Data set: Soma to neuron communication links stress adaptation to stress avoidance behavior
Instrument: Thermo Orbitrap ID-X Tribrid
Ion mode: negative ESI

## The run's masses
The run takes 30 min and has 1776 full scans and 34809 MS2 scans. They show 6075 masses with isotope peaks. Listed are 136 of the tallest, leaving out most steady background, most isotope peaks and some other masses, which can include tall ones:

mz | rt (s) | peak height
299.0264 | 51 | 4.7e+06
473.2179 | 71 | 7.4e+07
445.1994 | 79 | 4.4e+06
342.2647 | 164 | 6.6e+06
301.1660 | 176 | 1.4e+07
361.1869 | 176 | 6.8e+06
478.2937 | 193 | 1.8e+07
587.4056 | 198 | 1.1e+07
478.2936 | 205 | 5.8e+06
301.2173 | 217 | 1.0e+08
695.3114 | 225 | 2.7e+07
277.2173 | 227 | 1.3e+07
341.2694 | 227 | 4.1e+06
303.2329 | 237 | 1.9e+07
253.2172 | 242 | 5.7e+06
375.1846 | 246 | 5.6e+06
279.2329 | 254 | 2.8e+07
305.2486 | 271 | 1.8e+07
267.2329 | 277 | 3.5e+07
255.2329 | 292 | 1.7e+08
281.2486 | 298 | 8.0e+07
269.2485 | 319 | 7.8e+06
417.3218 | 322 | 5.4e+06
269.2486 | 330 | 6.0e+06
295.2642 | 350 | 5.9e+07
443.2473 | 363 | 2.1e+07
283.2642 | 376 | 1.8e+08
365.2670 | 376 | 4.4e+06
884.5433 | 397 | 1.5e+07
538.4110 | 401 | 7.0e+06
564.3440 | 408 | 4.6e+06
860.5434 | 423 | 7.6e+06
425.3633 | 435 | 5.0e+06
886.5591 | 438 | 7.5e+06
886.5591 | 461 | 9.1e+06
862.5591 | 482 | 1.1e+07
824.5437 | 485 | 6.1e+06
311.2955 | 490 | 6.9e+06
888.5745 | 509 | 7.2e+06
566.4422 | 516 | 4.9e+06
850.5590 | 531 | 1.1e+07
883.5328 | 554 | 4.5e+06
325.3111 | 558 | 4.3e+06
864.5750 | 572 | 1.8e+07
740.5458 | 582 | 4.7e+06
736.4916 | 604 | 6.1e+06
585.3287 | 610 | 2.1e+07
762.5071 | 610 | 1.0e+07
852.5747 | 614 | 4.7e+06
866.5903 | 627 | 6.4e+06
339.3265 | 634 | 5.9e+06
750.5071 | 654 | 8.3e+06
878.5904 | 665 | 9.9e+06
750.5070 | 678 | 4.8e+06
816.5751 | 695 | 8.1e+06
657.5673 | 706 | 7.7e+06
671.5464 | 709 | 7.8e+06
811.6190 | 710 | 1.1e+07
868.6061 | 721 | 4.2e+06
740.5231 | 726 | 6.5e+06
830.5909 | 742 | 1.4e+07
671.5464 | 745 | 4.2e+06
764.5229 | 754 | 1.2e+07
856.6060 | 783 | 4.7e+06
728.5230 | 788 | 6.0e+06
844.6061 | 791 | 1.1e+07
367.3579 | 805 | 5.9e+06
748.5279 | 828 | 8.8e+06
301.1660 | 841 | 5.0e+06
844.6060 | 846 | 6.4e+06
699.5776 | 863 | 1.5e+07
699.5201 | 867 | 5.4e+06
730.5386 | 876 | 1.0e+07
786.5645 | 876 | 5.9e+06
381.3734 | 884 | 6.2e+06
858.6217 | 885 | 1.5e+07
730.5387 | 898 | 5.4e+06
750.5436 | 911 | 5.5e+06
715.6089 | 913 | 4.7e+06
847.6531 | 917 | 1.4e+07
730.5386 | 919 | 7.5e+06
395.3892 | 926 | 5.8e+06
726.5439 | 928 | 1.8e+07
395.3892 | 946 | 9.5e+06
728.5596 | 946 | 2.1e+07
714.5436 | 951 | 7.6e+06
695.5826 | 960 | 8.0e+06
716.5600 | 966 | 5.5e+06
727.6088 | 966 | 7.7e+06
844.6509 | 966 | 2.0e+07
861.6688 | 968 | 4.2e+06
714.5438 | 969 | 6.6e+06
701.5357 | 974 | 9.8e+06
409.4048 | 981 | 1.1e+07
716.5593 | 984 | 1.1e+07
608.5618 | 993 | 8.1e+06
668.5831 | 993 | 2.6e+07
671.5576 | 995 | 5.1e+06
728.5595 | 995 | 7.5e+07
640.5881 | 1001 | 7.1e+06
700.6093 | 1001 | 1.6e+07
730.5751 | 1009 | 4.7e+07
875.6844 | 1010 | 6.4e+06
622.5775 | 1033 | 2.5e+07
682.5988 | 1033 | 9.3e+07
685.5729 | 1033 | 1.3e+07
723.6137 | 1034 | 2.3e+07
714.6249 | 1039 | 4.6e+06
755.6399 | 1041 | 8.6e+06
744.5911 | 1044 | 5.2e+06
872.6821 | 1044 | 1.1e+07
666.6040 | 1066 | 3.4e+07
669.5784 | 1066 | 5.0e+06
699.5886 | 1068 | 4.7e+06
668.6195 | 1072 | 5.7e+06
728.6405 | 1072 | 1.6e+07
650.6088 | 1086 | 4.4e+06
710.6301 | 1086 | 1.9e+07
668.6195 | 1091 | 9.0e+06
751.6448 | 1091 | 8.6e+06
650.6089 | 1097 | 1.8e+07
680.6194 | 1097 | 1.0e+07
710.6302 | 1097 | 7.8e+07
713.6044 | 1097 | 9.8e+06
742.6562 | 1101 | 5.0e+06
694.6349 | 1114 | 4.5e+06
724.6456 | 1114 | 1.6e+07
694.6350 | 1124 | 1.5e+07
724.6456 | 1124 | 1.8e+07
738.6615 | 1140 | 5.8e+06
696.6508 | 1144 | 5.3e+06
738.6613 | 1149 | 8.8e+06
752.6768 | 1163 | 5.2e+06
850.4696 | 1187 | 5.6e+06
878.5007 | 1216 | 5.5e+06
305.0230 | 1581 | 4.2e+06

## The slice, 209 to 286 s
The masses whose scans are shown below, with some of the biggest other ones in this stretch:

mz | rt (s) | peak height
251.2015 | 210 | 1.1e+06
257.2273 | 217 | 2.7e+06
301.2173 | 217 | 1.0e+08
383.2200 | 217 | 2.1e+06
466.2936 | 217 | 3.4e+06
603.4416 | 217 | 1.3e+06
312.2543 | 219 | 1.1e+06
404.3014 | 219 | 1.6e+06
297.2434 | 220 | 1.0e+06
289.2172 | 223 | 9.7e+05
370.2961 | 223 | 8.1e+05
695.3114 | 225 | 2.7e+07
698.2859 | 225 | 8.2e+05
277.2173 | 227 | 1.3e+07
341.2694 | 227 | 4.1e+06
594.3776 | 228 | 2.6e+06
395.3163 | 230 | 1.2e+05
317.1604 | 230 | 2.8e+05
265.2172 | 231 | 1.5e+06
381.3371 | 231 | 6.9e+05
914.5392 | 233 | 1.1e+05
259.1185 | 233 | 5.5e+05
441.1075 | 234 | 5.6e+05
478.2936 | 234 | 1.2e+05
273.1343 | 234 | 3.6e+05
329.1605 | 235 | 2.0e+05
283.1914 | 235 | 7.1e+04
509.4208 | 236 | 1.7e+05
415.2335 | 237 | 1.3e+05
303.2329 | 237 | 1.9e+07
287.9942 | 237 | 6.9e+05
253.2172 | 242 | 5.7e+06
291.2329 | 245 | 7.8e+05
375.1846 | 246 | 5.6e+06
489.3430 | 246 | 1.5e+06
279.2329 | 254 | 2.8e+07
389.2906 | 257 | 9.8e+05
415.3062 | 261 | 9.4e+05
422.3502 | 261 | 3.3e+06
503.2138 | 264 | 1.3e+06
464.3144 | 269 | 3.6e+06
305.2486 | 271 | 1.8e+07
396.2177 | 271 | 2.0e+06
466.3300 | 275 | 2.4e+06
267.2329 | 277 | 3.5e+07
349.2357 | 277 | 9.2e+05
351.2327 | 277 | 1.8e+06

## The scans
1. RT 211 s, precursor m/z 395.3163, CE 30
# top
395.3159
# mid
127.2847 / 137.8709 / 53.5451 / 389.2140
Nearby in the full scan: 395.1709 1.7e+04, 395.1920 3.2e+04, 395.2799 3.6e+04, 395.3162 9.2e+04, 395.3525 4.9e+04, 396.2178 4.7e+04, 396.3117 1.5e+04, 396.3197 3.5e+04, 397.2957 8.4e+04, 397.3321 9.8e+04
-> Tentative composition C24H43O4-. This scan alone may not settle the call. The spectrum may be mixed.

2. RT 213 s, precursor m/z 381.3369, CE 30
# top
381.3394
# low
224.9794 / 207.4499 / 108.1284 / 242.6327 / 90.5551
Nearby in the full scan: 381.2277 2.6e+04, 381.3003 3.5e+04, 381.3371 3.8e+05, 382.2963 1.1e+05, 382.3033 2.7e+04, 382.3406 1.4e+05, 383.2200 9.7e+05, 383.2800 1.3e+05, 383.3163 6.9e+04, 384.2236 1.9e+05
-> Tentative composition C24H45O3-. This scan alone may not settle the call.

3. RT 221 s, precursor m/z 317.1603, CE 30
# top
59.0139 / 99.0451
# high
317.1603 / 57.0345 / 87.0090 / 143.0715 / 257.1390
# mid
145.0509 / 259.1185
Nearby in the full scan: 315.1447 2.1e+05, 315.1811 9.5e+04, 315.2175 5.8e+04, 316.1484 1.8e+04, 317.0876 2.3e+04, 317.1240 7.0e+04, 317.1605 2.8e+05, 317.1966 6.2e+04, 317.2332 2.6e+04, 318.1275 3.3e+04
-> The ion is C15H25O7-.
Peak assignments: 317.1603 C15H25O7- (precursor) | 259.1185 C12H19O6- loss of C3H6O | 257.1390 C13H21O5- loss of C2H4O2 | 145.0509 C6H9O4- loss of C9H16O3 | 143.0715 C7H11O3- loss of C8H14O4 | 99.0451 C5H7O2- | 87.0090 C3H3O3- | 59.0139 C2H3O2- | 57.0345 C3H5O-

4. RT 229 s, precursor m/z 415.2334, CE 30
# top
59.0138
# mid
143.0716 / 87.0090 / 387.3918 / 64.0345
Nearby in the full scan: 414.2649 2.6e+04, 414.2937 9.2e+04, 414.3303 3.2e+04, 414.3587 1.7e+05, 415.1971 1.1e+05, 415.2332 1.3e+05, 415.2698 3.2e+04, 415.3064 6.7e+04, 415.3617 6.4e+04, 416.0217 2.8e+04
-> The ion is C21H35O8-.
Peak assignments: 143.0716 C7H11O3- | 87.0090 C3H3O3- | 59.0138 C2H3O2-

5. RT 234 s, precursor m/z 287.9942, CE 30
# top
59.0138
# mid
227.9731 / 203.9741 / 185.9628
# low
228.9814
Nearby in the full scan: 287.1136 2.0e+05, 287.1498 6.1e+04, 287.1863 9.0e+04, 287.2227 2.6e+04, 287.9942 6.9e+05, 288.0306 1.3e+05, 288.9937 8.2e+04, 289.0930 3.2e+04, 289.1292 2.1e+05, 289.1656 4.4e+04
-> Ranked ion formulas (unconfirmed): C10H8Cl2N3O3-, score 0.44; C8H8N3O5P2-, score 0.38. Neutral losses: C2H4O2 to 227.9731.

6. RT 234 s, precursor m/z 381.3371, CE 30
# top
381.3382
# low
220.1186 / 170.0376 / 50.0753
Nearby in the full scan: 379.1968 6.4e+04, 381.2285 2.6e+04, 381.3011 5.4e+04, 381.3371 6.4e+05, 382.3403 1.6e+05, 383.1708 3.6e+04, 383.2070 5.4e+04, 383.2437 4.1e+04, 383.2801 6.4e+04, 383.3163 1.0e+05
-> The ion is C24H45O3-. This scan alone may not settle the call.

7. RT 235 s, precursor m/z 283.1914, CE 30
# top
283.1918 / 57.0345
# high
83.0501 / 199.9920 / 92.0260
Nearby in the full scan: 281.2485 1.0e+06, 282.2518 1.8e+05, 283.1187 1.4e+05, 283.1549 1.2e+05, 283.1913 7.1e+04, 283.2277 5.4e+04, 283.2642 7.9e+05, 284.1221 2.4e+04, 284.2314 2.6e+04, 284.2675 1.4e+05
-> The ion is C16H27O4-.
Peak assignments: 283.1918 C16H27O4- (precursor) | 92.0260 C6H4O-• | 83.0501 C5H7O- | 57.0345 C3H5O-
Structure candidates for C16H28O4 [M-H]-, most likely first: Koninginin A, CCCCCCC1OC23OC1CCC2C(O)CCC3O, p=0.18 | not listed, p=0.82

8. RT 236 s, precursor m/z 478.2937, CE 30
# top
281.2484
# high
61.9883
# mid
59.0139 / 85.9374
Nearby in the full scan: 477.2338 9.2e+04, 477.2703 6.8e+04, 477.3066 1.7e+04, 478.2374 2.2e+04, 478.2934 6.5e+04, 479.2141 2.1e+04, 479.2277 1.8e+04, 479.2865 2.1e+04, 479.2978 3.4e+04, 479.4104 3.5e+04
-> The ion is C23H45NO7P-.
Peak assignments: 281.2484 C18H33O2- loss of C5H12NO5P | 59.0139 C2H3O2-

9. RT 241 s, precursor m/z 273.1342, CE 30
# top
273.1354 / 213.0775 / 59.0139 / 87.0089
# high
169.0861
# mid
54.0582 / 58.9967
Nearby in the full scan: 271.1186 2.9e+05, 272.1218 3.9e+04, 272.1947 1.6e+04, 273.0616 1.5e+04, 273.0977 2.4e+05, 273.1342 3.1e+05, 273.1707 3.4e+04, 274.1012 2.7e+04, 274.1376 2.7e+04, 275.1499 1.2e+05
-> The ion is C13H21O6-.
Peak assignments: 273.1354 C13H21O6- (precursor) | 213.0775 C10H13O5- loss of C3H8O | 169.0861 C9H13O3- loss of C4H8O3 | 87.0089 C3H3O3- loss of C10H18O3 | 59.0139 C2H3O2-

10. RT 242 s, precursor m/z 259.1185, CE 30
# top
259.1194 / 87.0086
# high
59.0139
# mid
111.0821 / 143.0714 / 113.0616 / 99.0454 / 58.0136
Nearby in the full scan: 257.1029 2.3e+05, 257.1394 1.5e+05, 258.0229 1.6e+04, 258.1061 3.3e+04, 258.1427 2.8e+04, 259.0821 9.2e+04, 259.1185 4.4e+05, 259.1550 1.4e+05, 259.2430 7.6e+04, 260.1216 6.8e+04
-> The ion is C12H19O6-.
Peak assignments: 259.1194 C12H19O6- (precursor) | 143.0714 C7H11O3- loss of C5H8O3 | 113.0616 C6H9O2- loss of C6H10O4 | 111.0821 C7H11O- loss of C5H8O5 | 99.0454 C5H7O2- loss of C7H12O4 | 87.0086 C3H3O3- loss of C9H16O3 | 59.0139 C2H3O2-

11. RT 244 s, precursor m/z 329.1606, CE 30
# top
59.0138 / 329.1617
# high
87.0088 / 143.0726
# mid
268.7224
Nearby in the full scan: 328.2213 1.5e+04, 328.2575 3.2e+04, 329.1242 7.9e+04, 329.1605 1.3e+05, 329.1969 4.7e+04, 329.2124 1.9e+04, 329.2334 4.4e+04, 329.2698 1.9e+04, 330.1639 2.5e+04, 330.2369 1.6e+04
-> Tentative composition C16H25O7-. This scan alone may not settle the call. The spectrum may be mixed.
Peak assignments: 329.1617 C16H25O7- (precursor) | 87.0088 C3H3O3- | 59.0138 C2H3O2-

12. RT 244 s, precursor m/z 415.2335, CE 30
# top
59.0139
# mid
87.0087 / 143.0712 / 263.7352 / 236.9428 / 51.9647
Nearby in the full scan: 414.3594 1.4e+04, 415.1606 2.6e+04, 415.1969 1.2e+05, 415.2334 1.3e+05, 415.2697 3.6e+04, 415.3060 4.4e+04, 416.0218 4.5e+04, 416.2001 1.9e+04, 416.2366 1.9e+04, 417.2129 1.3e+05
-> The ion is C21H35O8-.
Peak assignments: 143.0712 C7H11O3- | 87.0087 C3H3O3- | 59.0139 C2H3O2-

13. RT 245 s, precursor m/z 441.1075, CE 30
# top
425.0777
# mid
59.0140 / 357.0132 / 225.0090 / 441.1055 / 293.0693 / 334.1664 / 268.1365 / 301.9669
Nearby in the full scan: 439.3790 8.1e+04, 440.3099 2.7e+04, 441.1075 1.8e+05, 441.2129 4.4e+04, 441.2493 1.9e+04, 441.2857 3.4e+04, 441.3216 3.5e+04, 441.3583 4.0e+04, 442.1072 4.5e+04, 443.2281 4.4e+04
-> Ranked ion formulas (unconfirmed): C17H21N4O8S-, score 0.16. The spectrum may be mixed.

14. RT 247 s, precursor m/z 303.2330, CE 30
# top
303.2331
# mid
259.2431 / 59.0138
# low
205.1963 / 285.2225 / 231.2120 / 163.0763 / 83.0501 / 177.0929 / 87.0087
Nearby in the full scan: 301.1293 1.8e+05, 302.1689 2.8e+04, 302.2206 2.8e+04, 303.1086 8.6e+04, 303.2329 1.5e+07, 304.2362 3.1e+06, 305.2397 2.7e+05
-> [M-H]- of FA 20:4, C20H32O2; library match, given at the level the spectrum supports.
Peak assignments: 303.2331 C20H31O2- (precursor) | 285.2225 C20H29O- loss of H2O | 259.2431 C19H31- loss of CO2 | 231.2120 C17H27- loss of C3H4O2 | 205.1963 C15H25- loss of C5H6O2 | 177.0929 C11H13O2- loss of C9H18 | 163.0763 C10H11O2- loss of C10H20 | 83.0501 C5H7O- | 59.0138 C2H3O2-

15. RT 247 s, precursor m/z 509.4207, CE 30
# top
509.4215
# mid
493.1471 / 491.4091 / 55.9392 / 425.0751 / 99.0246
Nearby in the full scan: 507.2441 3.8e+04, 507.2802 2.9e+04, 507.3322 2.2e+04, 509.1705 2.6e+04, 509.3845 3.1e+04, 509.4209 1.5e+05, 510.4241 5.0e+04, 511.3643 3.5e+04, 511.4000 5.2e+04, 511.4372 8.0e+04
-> Tentative composition C31H57O5-.

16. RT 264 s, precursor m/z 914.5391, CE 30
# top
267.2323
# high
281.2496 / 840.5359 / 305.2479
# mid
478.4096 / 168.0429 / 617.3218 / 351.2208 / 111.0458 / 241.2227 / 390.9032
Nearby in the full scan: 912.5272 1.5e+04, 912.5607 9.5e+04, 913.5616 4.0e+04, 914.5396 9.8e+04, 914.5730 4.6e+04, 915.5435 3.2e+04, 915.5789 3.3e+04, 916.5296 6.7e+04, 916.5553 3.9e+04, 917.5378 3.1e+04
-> Tentative composition C47H81NO14P-. Another ion of the same compound would help confirm this.
Peak assignments: 617.3218 C33H47NO10-• | 351.2208 C23H29NO2-• | 305.2479 C20H33O2- | 267.2323 C17H31O2- | 168.0429 C4H11NO4P- | 111.0458 C6H7O2-

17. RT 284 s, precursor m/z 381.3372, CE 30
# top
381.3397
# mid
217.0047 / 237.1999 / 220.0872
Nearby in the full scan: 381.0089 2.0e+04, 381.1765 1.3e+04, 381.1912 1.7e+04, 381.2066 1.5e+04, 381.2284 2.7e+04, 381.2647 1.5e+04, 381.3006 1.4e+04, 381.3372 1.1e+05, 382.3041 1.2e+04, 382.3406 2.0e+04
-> Tentative composition C24H45O3-. This scan alone may not settle the call. The spectrum may be mixed.

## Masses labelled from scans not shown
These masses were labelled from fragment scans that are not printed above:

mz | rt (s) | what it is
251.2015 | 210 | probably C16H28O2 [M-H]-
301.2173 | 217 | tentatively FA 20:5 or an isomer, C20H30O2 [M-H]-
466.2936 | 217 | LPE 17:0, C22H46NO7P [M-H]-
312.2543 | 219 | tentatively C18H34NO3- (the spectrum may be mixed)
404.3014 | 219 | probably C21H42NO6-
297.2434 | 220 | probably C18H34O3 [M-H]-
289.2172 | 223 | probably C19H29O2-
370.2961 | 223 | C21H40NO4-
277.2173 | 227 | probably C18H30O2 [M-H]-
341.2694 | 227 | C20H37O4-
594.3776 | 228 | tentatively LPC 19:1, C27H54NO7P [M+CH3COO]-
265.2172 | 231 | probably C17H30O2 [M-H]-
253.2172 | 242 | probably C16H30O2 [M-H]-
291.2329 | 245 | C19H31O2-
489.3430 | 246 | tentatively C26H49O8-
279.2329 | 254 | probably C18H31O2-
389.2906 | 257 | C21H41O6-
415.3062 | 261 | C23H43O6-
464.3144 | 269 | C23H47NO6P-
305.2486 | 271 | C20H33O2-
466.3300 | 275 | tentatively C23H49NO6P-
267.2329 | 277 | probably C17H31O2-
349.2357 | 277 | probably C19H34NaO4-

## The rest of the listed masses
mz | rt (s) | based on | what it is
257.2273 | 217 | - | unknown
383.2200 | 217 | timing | probably [M-H+CH3COONa]- of the molecule that gives 301.2173 (tentatively FA 20:5 or an isomer)
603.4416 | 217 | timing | probably [2M-H]- of the molecule that gives 301.2173 (tentatively FA 20:5 or an isomer)
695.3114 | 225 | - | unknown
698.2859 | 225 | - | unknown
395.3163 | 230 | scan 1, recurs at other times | tentatively C24H43O4- (the spectrum may be mixed) (perhaps background, or a peak's tail)
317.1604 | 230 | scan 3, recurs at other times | C15H25O7- (perhaps background, or a peak's tail)
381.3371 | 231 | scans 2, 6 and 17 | tentatively C24H45O3-
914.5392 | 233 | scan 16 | tentatively C47H81NO14P-
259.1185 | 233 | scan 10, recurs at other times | C12H19O6- (perhaps background, or a peak's tail)
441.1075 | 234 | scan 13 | unknown
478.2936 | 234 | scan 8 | C23H45NO7P-
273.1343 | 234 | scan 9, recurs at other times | C13H21O6- (perhaps background, or a peak's tail)
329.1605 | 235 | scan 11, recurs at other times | tentatively C16H25O7- (the spectrum may be mixed) (perhaps background, or a peak's tail)
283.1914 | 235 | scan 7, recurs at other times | C16H27O4- (perhaps background, or a peak's tail)
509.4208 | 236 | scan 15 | tentatively C31H57O5-
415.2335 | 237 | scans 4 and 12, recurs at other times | C21H35O8- (perhaps background, or a peak's tail)
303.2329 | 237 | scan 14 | putatively FA 20:4, C20H32O2 [M-H]-
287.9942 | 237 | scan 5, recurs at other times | unknown (perhaps background, or a peak's tail)
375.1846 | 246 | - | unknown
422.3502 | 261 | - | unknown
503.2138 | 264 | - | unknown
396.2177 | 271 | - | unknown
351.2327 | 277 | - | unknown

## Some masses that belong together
- At 217 s, 3 masses probably come from one molecule, tentatively FA 20:5 or an isomer (C20H30O2): 301.2173 [M-H]-, 383.2200 [M-H+CH3COONa]- and 603.4416 [2M-H]-.